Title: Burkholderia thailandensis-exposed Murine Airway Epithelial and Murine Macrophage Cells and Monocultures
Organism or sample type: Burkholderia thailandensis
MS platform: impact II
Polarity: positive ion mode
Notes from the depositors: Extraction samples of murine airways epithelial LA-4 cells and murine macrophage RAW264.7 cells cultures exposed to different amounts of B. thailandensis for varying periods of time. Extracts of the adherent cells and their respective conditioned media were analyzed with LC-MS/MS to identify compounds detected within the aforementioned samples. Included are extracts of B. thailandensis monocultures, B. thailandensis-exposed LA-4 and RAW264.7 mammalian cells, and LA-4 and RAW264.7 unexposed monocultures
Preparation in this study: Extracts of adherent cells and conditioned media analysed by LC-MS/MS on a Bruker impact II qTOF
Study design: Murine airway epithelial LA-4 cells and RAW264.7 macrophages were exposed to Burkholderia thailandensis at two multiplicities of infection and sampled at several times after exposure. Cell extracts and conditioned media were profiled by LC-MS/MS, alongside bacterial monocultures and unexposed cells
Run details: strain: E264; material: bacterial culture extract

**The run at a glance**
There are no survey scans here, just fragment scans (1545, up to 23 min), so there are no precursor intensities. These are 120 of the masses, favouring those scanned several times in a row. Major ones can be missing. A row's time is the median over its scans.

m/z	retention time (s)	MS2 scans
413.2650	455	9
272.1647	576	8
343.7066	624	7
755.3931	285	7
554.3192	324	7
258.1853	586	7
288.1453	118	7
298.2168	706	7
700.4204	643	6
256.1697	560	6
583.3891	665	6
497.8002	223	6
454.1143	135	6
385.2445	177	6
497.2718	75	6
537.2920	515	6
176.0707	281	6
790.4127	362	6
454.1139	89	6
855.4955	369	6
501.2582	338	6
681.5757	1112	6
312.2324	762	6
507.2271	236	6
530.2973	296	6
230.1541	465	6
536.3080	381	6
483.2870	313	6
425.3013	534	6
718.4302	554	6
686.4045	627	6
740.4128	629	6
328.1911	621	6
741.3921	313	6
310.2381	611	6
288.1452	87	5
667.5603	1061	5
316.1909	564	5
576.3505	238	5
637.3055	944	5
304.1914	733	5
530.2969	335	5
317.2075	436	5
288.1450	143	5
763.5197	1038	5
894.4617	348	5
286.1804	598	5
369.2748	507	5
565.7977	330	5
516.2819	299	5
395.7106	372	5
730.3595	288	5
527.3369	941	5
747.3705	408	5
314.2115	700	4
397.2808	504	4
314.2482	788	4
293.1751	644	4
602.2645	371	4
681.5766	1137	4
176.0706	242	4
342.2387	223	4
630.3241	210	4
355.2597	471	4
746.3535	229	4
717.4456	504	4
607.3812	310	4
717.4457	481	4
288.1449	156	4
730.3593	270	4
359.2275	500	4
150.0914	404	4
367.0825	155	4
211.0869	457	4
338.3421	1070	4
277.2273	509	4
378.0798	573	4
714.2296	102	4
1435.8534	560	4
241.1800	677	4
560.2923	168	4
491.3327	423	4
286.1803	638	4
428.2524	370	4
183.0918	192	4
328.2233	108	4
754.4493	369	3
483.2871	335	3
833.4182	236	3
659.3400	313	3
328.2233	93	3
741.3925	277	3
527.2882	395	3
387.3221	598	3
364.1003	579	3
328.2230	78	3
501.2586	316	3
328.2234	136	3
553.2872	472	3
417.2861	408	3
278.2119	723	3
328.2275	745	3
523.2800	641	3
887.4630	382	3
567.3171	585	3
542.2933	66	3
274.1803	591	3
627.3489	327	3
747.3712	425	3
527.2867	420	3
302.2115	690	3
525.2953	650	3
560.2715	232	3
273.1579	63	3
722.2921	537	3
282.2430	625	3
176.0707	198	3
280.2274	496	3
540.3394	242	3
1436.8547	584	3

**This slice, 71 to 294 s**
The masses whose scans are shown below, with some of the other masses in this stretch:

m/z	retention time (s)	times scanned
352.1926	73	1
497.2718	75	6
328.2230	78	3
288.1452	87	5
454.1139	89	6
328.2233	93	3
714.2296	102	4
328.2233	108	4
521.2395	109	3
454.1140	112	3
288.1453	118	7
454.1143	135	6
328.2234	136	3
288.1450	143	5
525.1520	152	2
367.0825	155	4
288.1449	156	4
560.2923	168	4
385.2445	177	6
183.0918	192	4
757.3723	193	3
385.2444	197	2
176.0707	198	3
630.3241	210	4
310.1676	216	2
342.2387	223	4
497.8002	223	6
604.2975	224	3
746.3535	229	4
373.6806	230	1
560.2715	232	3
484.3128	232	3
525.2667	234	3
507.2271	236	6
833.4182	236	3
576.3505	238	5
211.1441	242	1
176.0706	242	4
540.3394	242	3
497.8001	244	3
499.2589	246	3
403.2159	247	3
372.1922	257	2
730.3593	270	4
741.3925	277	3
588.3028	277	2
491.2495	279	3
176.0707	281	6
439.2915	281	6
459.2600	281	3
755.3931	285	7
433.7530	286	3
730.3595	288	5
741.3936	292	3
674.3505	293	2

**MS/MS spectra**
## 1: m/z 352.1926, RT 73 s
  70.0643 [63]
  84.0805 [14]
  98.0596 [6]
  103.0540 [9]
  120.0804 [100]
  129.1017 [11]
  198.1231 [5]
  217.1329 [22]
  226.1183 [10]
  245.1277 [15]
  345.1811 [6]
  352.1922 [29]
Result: Small ions: 103.0540 C8H7+, 84.0805 C5H10N+.

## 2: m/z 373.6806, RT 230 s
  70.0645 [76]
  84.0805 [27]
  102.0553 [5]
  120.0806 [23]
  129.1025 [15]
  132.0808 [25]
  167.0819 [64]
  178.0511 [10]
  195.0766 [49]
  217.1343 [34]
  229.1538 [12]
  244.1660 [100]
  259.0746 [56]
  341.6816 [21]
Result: Small ions: 167.0819 C8H11N2O2+, 132.0808 C9H10N+, 129.1025 C6H13N2O+, 120.0806 C8H10N+, 84.0805 C5H10N+. Commonly read as 120.0806 (phenylalanine immonium), 84.0805 (lysine or pipecolate immonium), though other structures fit.

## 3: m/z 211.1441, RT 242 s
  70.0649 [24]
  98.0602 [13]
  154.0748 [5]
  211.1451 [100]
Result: Likely formula C11H18N2O2 ([M+H]+, ion C11H19N2O2+).
Peak formulas, by exact mass: 211.1451 = C11H19N2O2+ precursor; 154.0748 = C7H10N2O2+•; 98.0602 = C5H8NO+; 70.0649 = C4H8N+
Possible structures for C11H18N2O2 [M+H]+ (probability): 38% Cyclo(proline-leucine), CC(C)CC1NC(=O)C2CCCN2C1=O; 62% not listed

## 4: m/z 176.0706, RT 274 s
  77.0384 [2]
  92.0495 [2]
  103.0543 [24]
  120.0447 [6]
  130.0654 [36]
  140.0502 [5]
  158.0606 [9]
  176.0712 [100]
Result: Likely formula C10H9NO2 ([M+H]+, ion C10H10NO2+). Class: Quinolines and derivatives.
Peak formulas, by exact mass: 176.0712 = C10H10NO2+ precursor; 158.0606 = C10H8NO+; 140.0502 = C10H6N+; 130.0654 = C9H8N+; 120.0447 = C7H6NO+; 103.0543 = C8H7+; 92.0495 = C6H6N+; 77.0384 = C6H5+
Possible structures for C10H9NO2 [M+H]+ (probability): 35% 4-hydroxy-3-methyl-1H-quinolin-2-one, Cc1c(O)c2ccccc2[nH]c1=O; 3% 7-hydroxy-8-methyl-1H-quinolin-2-one, Cc1c(O)ccc2ccc(=O)[nH]c12; 62% not listed

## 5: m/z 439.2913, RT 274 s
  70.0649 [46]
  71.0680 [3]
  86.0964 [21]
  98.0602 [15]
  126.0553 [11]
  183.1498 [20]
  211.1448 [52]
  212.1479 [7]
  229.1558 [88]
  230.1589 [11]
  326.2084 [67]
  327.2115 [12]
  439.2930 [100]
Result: Likely formula C22H38N4O5 ([M+H]+, ion C22H39N4O5+).
Peak formulas, by exact mass: 439.2930 = C22H39N4O5+ precursor; 326.2084 = C16H28N3O4+; 229.1558 = C11H21N2O3+; 211.1448 = C11H19N2O2+; 183.1498 = C10H19N2O+; 126.0553 = C6H8NO2+; 98.0602 = C5H8NO+; 86.0964 = C5H12N+; 70.0649 = C4H8N+
Possible structures for C22H38N4O5 [M+H]+ (probability): 4% CC(C)CC(N)C(=O)N1CCCC1C(=O)N1CCCC1C(=O)NC(CC(C)C)C(=O)O; 4% CCC(C)C(NC(=O)C1CCCN1C(=O)C1CCCN1C(=O)C(N)CC(C)C)C(=O)O (in silico); 3% CCC(C)C(N)C(=O)N1CCCC1C(=O)N1CCCC1C(=O)NC(C(=O)O)C(C)CC (in silico); 3% CCC(C)C(N)C(=O)N1CCCC1C(=O)N1CCCC1C(=O)NC(CC(C)C)C(=O)O (in silico); 86% not listed

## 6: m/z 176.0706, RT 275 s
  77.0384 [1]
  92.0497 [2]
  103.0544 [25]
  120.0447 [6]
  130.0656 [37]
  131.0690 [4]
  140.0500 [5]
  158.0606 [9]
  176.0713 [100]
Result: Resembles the [M+H]+ spectrum of Indoleacrylic acid (O=C(O)C=Cc1c[nH]c2ccccc12, m/z 188.0706); the precursor differs by -C. Likely C10H9NO2, observed as [M+H]+. The scaffold is a hypothesis.
Peak formulas, by exact mass: 176.0713 = C10H10NO2+ precursor; 158.0606 = C10H8NO+; 140.0500 = C10H6N+; 130.0656 = C9H8N+; 120.0447 = C7H6NO+; 103.0544 = C8H7+; 92.0497 = C6H6N+; 77.0384 = C6H5+

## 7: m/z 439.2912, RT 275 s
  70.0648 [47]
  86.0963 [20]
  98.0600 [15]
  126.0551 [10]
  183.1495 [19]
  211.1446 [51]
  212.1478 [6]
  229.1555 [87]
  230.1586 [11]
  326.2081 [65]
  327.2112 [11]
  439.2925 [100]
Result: Likely formula C22H38N4O5 ([M+H]+, ion C22H39N4O5+).
Peak formulas, by exact mass: 439.2925 = C22H39N4O5+ precursor; 326.2081 = C16H28N3O4+; 229.1555 = C11H21N2O3+; 211.1446 = C11H19N2O2+; 183.1495 = C10H19N2O+; 126.0551 = C6H8NO2+; 98.0600 = C5H8NO+; 86.0963 = C5H12N+; 70.0648 = C4H8N+
Possible structures for C22H38N4O5 [M+H]+ (probability): 4% CC(C)CC(N)C(=O)N1CCCC1C(=O)N1CCCC1C(=O)NC(CC(C)C)C(=O)O; 4% CCC(C)C(NC(=O)C1CCCN1C(=O)C1CCCN1C(=O)C(N)CC(C)C)C(=O)O (in silico); 3% CCC(C)C(N)C(=O)N1CCCC1C(=O)N1CCCC1C(=O)NC(C(=O)O)C(C)CC (in silico); 3% CCC(C)C(N)C(=O)N1CCCC1C(=O)N1CCCC1C(=O)NC(CC(C)C)C(=O)O (in silico); 86% not listed

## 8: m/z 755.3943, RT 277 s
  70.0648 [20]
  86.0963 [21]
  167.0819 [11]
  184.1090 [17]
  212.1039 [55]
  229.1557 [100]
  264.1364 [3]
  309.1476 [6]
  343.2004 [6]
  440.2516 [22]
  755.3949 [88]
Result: Likely formula C33H54N8O12 ([M+H]+, ion C33H55N8O12+).
Peak formulas, by exact mass: 755.3949 = C33H55N8O12+ precursor; 440.2516 = C20H34N5O6+; 229.1557 = C11H21N2O3+; 212.1039 = C9H14N3O3+; 184.1090 = C8H14N3O2+; 167.0819 = C8H11N2O2+; 86.0963 = C5H12N+; 70.0648 = C4H8N+

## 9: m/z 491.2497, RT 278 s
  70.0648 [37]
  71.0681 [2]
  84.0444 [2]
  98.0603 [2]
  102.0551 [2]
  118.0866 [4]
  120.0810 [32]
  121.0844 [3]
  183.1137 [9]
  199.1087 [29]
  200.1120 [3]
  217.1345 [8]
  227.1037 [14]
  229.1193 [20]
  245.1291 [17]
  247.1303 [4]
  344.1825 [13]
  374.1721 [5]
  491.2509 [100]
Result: Likely formula C24H34N4O7 ([M+H]+, ion C24H35N4O7+). Class: Polypeptides.
Peak formulas, by exact mass: 491.2509 = C24H35N4O7+ precursor; 374.1721 = C19H24N3O5+; 344.1825 = C15H26N3O6+; 245.1291 = C14H17N2O2+; 229.1193 = C10H17N2O4+; 227.1037 = C10H15N2O4+; 217.1345 = C13H17N2O+; 199.1087 = C9H15N2O3+; 183.1137 = C9H15N2O2+; 120.0810 = C8H10N+; 118.0866 = C5H12NO2+; 102.0551 = C4H8NO2+; 98.0603 = C5H8NO+; 84.0444 = C4H6NO+; 70.0648 = C4H8N+
Possible structures for C24H34N4O7 [M+H]+ (probability): 23% CC(C)C(NC(=O)C(CCC(=O)O)NC(=O)C1CCCN1C(=O)C(N)Cc1ccccc1)C(=O)O (in silico); 77% not listed

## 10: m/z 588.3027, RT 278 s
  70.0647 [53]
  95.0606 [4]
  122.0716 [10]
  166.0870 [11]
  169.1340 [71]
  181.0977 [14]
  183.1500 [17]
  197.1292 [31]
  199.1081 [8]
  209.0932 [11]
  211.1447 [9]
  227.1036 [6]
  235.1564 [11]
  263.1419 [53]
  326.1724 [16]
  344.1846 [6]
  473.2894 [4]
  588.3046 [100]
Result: Likely formula C29H41N5O8 ([M+H]+, ion C29H42N5O8+).
Peak formulas, by exact mass: 588.3046 = C29H42N5O8+ precursor; 263.1419 = C17H17N3+•; 235.1564 = C12H19N4O+; 227.1036 = C10H15N2O4+; 211.1447 = C11H19N2O2+; 209.0932 = C10H13N2O3+; 199.1081 = C9H15N2O3+; 197.1292 = C10H17N2O2+; 183.1500 = C10H19N2O+; 181.0977 = C9H13N2O2+; 169.1340 = C9H17N2O+; 166.0870 = C9H12NO2+; 122.0716 = C6H8N3+; 95.0606 = C5H7N2+; 70.0647 = C4H8N+
Possible structures for C29H41N5O8 [M+H]+ (probability): 50% CC(C)C(NC(=O)C1CCCN1)C(=O)NC(CCC(=O)O)C(=O)N1CCCC1C(=O)NC(Cc1ccccc1)C(=O)O; 50% not listed

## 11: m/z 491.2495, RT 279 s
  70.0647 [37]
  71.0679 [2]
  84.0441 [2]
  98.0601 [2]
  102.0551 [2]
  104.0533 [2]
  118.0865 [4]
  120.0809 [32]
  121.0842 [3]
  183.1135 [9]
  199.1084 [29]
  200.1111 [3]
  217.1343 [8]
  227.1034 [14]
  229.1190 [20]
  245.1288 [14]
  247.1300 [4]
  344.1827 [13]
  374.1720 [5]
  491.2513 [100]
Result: Likely formula C24H34N4O7 ([M+H]+, ion C24H35N4O7+).
Peak formulas, by exact mass: 491.2513 = C24H35N4O7+ precursor; 374.1720 = C19H24N3O5+; 344.1827 = C15H26N3O6+; 247.1300 = C10H19N2O5+; 245.1288 = C14H17N2O2+; 229.1190 = C10H17N2O4+; 227.1034 = C10H15N2O4+; 217.1343 = C13H17N2O+; 199.1084 = C9H15N2O3+; 183.1135 = C9H15N2O2+; 120.0809 = C8H10N+; 118.0865 = C5H12NO2+; 102.0551 = C4H8NO2+; 98.0601 = C5H8NO+; 84.0441 = C4H6NO+; 70.0647 = C4H8N+
Possible structures for C24H34N4O7 [M+H]+ (probability): 23% CC(C)C(NC(=O)C(CCC(=O)O)NC(=O)C1CCCN1C(=O)C(N)Cc1ccccc1)C(=O)O (in silico); 77% not listed

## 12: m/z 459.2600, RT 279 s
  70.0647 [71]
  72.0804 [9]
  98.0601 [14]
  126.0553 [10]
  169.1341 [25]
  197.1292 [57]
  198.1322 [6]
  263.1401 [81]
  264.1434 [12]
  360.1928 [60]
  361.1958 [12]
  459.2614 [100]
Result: Likely formula C24H34N4O5 ([M+H]+, ion C24H35N4O5+). Class: Polypeptides.
Peak formulas, by exact mass: 459.2614 = C24H35N4O5+ precursor; 360.1928 = C19H26N3O4+; 263.1401 = C14H19N2O3+; 197.1292 = C10H17N2O2+; 169.1341 = C9H17N2O+; 126.0553 = C6H8NO2+; 98.0601 = C5H8NO+; 72.0804 = C4H10N+; 70.0647 = C4H8N+
Possible structures for C24H34N4O5 [M+H]+ (probability): 22% CC(C)C(N)C(=O)N1CCCC1C(=O)N1CCCC1C(=O)NC(Cc1ccccc1)C(=O)O (in silico); 78% not listed

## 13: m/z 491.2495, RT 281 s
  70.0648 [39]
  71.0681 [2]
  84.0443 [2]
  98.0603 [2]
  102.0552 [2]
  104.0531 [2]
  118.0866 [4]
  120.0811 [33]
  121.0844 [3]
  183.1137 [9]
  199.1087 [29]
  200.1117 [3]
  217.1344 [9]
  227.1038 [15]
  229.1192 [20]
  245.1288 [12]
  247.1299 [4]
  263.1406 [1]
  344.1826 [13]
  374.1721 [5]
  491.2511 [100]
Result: Likely formula C24H34N4O7 ([M+H]+, ion C24H35N4O7+). Class: Polypeptides.
Peak formulas, by exact mass: 491.2511 = C24H35N4O7+ precursor; 374.1721 = C19H24N3O5+; 344.1826 = C15H26N3O6+; 247.1299 = C10H19N2O5+; 245.1288 = C14H17N2O2+; 229.1192 = C10H17N2O4+; 227.1038 = C10H15N2O4+; 217.1344 = C13H17N2O+; 199.1087 = C9H15N2O3+; 183.1137 = C9H15N2O2+; 120.0811 = C8H10N+; 118.0866 = C5H12NO2+; 102.0552 = C4H8NO2+; 98.0603 = C5H8NO+; 84.0443 = C4H6NO+; 70.0648 = C4H8N+
Possible structures for C24H34N4O7 [M+H]+ (probability): 23% CC(C)C(NC(=O)C(CCC(=O)O)NC(=O)C1CCCN1C(=O)C(N)Cc1ccccc1)C(=O)O (in silico); 77% not listed

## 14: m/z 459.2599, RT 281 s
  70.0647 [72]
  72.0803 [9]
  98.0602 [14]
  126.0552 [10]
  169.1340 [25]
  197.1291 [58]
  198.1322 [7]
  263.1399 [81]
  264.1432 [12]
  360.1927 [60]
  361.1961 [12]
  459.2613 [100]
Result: Likely formula C24H34N4O5 ([M+H]+, ion C24H35N4O5+).
Peak formulas, by exact mass: 459.2613 = C24H35N4O5+ precursor; 360.1927 = C19H26N3O4+; 263.1399 = C14H19N2O3+; 197.1291 = C10H17N2O2+; 169.1340 = C9H17N2O+; 126.0552 = C6H8NO2+; 98.0602 = C5H8NO+; 72.0803 = C4H10N+; 70.0647 = C4H8N+
Possible structures for C24H34N4O5 [M+H]+ (probability): 22% CC(C)C(N)C(=O)N1CCCC1C(=O)N1CCCC1C(=O)NC(Cc1ccccc1)C(=O)O (in silico); 78% not listed

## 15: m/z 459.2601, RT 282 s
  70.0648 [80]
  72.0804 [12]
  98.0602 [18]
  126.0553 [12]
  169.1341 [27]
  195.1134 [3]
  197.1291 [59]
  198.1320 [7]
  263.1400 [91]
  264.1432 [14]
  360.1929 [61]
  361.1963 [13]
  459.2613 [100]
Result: Likely formula C24H34N4O5 ([M+H]+, ion C24H35N4O5+). Class: Polypeptides.
Peak formulas, by exact mass: 459.2613 = C24H35N4O5+ precursor; 360.1929 = C19H26N3O4+; 263.1400 = C14H19N2O3+; 197.1291 = C10H17N2O2+; 169.1341 = C9H17N2O+; 126.0553 = C6H8NO2+; 98.0602 = C5H8NO+; 72.0804 = C4H10N+; 70.0648 = C4H8N+
Possible structures for C24H34N4O5 [M+H]+ (probability): 22% CC(C)C(N)C(=O)N1CCCC1C(=O)N1CCCC1C(=O)NC(Cc1ccccc1)C(=O)O (in silico); 78% not listed

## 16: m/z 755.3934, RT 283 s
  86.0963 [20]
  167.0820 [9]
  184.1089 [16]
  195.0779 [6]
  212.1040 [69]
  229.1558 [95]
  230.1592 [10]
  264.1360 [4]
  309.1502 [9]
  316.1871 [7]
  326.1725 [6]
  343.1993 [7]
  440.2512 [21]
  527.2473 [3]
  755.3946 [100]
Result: Likely formula C33H54N8O12 ([M+H]+, ion C33H55N8O12+).
Peak formulas, by exact mass: 755.3946 = C33H55N8O12+ precursor; 440.2512 = C20H34N5O6+; 343.1993 = C16H23N8O+; 316.1871 = C14H26N3O5+; 229.1558 = C11H21N2O3+; 212.1040 = C9H14N3O3+; 184.1089 = C8H14N3O2+; 167.0820 = C8H11N2O2+; 86.0963 = C5H12N+

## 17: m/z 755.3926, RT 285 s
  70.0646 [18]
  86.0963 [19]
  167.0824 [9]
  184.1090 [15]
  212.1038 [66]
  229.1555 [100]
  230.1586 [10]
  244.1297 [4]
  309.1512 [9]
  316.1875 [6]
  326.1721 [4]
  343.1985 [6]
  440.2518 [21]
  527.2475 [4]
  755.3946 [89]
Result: Likely formula C33H54N8O12 ([M+H]+, ion C33H55N8O12+).
Peak formulas, by exact mass: 755.3946 = C33H55N8O12+ precursor; 527.2475 = C22H35N6O9+; 440.2518 = C20H34N5O6+; 229.1555 = C11H21N2O3+; 212.1038 = C9H14N3O3+; 184.1090 = C8H14N3O2+; 167.0824 = C8H11N2O2+; 86.0963 = C5H12N+; 70.0646 = C4H8N+

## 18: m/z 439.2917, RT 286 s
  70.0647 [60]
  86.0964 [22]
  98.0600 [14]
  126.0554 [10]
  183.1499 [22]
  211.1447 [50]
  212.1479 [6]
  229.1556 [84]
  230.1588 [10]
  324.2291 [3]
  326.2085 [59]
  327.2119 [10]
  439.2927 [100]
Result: Likely formula C22H38N4O5 ([M+H]+, ion C22H39N4O5+). Class: Polypeptides.
Peak formulas, by exact mass: 439.2927 = C22H39N4O5+ precursor; 326.2085 = C16H28N3O4+; 229.1556 = C11H21N2O3+; 211.1447 = C11H19N2O2+; 183.1499 = C10H19N2O+; 126.0554 = C6H8NO2+; 98.0600 = C5H8NO+; 86.0964 = C5H12N+; 70.0647 = C4H8N+
Possible structures for C22H38N4O5 [M+H]+ (probability): 4% CC(C)CC(N)C(=O)N1CCCC1C(=O)N1CCCC1C(=O)NC(CC(C)C)C(=O)O; 4% CCC(C)C(NC(=O)C1CCCN1C(=O)C1CCCN1C(=O)C(N)CC(C)C)C(=O)O (in silico); 3% CCC(C)C(N)C(=O)N1CCCC1C(=O)N1CCCC1C(=O)NC(C(=O)O)C(C)CC (in silico); 3% CCC(C)C(N)C(=O)N1CCCC1C(=O)N1CCCC1C(=O)NC(CC(C)C)C(=O)O (in silico); 86% not listed

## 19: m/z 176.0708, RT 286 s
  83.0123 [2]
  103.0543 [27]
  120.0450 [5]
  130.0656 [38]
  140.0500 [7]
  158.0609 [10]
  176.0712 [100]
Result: Likely formula C10H9NO2 ([M+H]+, ion C10H10NO2+).
Peak formulas, by exact mass: 176.0712 = C10H10NO2+ precursor; 158.0609 = C10H8NO+; 140.0500 = C10H6N+; 130.0656 = C9H8N+; 120.0450 = C7H6NO+; 103.0543 = C8H7+; 83.0123 = C4H3O2+
Possible structures for C10H9NO2 [M+H]+ (probability): 35% 4-hydroxy-3-methyl-1H-quinolin-2-one, Cc1c(O)c2ccccc2[nH]c1=O; 3% 7-hydroxy-8-methyl-1H-quinolin-2-one, Cc1c(O)ccc2ccc(=O)[nH]c12; 62% not listed

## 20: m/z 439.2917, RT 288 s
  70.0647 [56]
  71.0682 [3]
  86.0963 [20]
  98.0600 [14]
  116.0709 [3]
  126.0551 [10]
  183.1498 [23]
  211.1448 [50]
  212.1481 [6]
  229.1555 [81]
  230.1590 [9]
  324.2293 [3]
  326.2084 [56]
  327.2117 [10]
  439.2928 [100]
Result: Likely formula C22H38N4O5 ([M+H]+, ion C22H39N4O5+). Class: Polypeptides.
Peak formulas, by exact mass: 439.2928 = C22H39N4O5+ precursor; 326.2084 = C16H28N3O4+; 229.1555 = C11H21N2O3+; 211.1448 = C11H19N2O2+; 183.1498 = C10H19N2O+; 126.0551 = C6H8NO2+; 98.0600 = C5H8NO+; 86.0963 = C5H12N+; 70.0647 = C4H8N+
Possible structures for C22H38N4O5 [M+H]+ (probability): 4% CC(C)CC(N)C(=O)N1CCCC1C(=O)N1CCCC1C(=O)NC(CC(C)C)C(=O)O; 4% CCC(C)C(NC(=O)C1CCCN1C(=O)C1CCCN1C(=O)C(N)CC(C)C)C(=O)O (in silico); 3% CCC(C)C(N)C(=O)N1CCCC1C(=O)N1CCCC1C(=O)NC(C(=O)O)C(C)CC (in silico); 3% CCC(C)C(N)C(=O)N1CCCC1C(=O)N1CCCC1C(=O)NC(CC(C)C)C(=O)O (in silico); 86% not listed

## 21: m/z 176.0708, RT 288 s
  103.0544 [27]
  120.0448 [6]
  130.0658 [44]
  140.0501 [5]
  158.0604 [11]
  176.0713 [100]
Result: Likely formula C10H9NO2 ([M+H]+, ion C10H10NO2+). Class: Quinolines and derivatives.
Peak formulas, by exact mass: 176.0713 = C10H10NO2+ precursor; 158.0604 = C10H8NO+; 140.0501 = C10H6N+; 130.0658 = C9H8N+; 120.0448 = C7H6NO+; 103.0544 = C8H7+
Possible structures for C10H9NO2 [M+H]+ (probability): 35% 4-hydroxy-3-methyl-1H-quinolin-2-one, Cc1c(O)c2ccccc2[nH]c1=O; 3% 7-hydroxy-8-methyl-1H-quinolin-2-one, Cc1c(O)ccc2ccc(=O)[nH]c12; 62% not listed

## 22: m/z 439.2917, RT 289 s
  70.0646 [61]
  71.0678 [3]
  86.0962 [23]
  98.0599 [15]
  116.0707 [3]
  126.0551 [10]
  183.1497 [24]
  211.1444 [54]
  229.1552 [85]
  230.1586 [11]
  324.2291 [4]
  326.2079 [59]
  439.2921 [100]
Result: Likely formula C22H38N4O5 ([M+H]+, ion C22H39N4O5+).
Peak formulas, by exact mass: 439.2921 = C22H39N4O5+ precursor; 326.2079 = C16H28N3O4+; 324.2291 = C17H30N3O3+; 229.1552 = C11H21N2O3+; 211.1444 = C11H19N2O2+; 183.1497 = C10H19N2O+; 126.0551 = C6H8NO2+; 116.0707 = C5H10NO2+; 98.0599 = C5H8NO+; 86.0962 = C5H12N+; 70.0646 = C4H8N+
Possible structures for C22H38N4O5 [M+H]+ (probability): 4% CC(C)CC(N)C(=O)N1CCCC1C(=O)N1CCCC1C(=O)NC(CC(C)C)C(=O)O; 4% CCC(C)C(NC(=O)C1CCCN1C(=O)C1CCCN1C(=O)C(N)CC(C)C)C(=O)O (in silico); 3% CCC(C)C(N)C(=O)N1CCCC1C(=O)N1CCCC1C(=O)NC(C(=O)O)C(C)CC (in silico); 3% CCC(C)C(N)C(=O)N1CCCC1C(=O)N1CCCC1C(=O)NC(CC(C)C)C(=O)O (in silico); 86% not listed

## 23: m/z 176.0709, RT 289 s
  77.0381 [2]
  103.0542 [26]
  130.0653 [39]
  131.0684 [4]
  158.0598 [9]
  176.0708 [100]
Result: Likely formula C10H9NO2 ([M+H]+, ion C10H10NO2+).
Peak formulas, by exact mass: 176.0708 = C10H10NO2+ precursor; 158.0598 = C10H8NO+; 130.0653 = C9H8N+; 103.0542 = C8H7+; 77.0381 = C6H5+
Possible structures for C10H9NO2 [M+H]+ (probability): 30% Indole-3-acetic acid, O=C(O)Cc1c[nH]c2ccccc12; 4% 8-hydroxy-5-methyl-1H-quinolin-2-one, Cc1ccc(O)c2[nH]c(=O)ccc12; 4% 7-hydroxy-4-methyl-1H-quinolin-2-one, Cc1cc(=O)[nH]c2cc(O)ccc12; 62% not listed

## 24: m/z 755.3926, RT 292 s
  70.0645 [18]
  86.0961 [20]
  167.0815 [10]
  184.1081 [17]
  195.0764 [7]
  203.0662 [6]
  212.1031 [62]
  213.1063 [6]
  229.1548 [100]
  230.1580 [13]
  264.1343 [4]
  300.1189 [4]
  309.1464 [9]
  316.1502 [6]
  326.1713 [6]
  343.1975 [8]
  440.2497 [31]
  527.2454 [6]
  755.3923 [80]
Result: Likely formula C33H54N8O12 ([M+H]+, ion C33H55N8O12+).
Peak formulas, by exact mass: 755.3923 = C33H55N8O12+ precursor; 527.2454 = C22H35N6O9+; 326.1713 = C15H24N3O5+; 316.1502 = C13H22N3O6+; 309.1464 = C16H17N6O+; 229.1548 = C11H21N2O3+; 212.1031 = C9H14N3O3+; 203.0662 = C7H11N2O5+; 195.0764 = C9H11N2O3+; 184.1081 = C8H14N3O2+; 167.0815 = C8H11N2O2+; 86.0961 = C5H12N+; 70.0645 = C4H8N+

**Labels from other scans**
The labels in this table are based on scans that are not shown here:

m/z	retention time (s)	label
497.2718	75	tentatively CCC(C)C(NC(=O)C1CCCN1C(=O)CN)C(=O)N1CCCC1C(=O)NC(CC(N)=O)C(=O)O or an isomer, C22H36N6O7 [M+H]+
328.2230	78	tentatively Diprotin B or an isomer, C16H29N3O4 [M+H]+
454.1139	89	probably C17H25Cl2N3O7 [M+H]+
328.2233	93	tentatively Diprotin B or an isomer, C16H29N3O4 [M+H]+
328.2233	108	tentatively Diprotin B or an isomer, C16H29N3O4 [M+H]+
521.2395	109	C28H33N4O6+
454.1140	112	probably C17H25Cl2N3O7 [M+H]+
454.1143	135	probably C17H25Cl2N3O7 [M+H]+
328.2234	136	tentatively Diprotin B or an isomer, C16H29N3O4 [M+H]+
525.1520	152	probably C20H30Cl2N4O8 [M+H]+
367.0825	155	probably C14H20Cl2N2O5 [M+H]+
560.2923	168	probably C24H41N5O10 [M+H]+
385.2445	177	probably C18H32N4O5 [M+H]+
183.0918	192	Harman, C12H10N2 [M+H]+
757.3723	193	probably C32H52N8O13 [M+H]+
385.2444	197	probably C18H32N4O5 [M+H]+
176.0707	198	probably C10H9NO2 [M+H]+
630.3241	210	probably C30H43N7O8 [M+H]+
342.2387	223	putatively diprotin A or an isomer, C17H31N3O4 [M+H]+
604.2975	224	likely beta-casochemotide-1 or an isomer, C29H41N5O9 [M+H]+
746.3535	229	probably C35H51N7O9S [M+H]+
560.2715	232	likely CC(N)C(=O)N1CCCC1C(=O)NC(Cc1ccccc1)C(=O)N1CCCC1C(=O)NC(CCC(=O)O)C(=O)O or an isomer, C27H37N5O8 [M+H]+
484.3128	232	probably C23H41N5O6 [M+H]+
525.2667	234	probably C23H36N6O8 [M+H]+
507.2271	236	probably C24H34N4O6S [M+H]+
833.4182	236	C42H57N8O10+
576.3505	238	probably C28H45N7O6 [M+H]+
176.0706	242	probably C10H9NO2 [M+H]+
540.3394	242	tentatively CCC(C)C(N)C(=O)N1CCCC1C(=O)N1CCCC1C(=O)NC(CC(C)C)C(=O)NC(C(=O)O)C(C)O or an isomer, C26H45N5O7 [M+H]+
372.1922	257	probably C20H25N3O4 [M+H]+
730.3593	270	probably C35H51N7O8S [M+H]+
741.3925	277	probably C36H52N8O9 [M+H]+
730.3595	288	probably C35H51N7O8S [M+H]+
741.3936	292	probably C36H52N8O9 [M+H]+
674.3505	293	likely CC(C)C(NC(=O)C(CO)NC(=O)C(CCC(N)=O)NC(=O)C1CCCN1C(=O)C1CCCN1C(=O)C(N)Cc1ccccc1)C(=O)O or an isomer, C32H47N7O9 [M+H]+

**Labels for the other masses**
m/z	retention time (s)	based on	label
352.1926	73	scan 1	unknown
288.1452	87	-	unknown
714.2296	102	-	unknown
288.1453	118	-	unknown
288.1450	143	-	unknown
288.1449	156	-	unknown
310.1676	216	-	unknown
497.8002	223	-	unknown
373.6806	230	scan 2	unknown
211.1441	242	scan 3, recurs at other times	probably C11H18N2O2 [M+H]+ (perhaps background, or a peak's tail)
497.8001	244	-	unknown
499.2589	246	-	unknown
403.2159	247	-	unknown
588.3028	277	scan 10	probably C29H41N5O8 [M+H]+
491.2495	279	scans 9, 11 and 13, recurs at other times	probably C24H34N4O7 [M+H]+ (perhaps background, or a peak's tail)
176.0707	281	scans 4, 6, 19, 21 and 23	probably C10H9NO2 [M+H]+
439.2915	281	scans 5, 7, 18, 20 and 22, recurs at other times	probably C22H38N4O5 [M+H]+ (perhaps background, or a peak's tail)
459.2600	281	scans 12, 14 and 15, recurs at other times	probably C24H34N4O5 [M+H]+ (perhaps background, or a peak's tail)
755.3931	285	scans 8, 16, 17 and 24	probably C33H54N8O12 [M+H]+
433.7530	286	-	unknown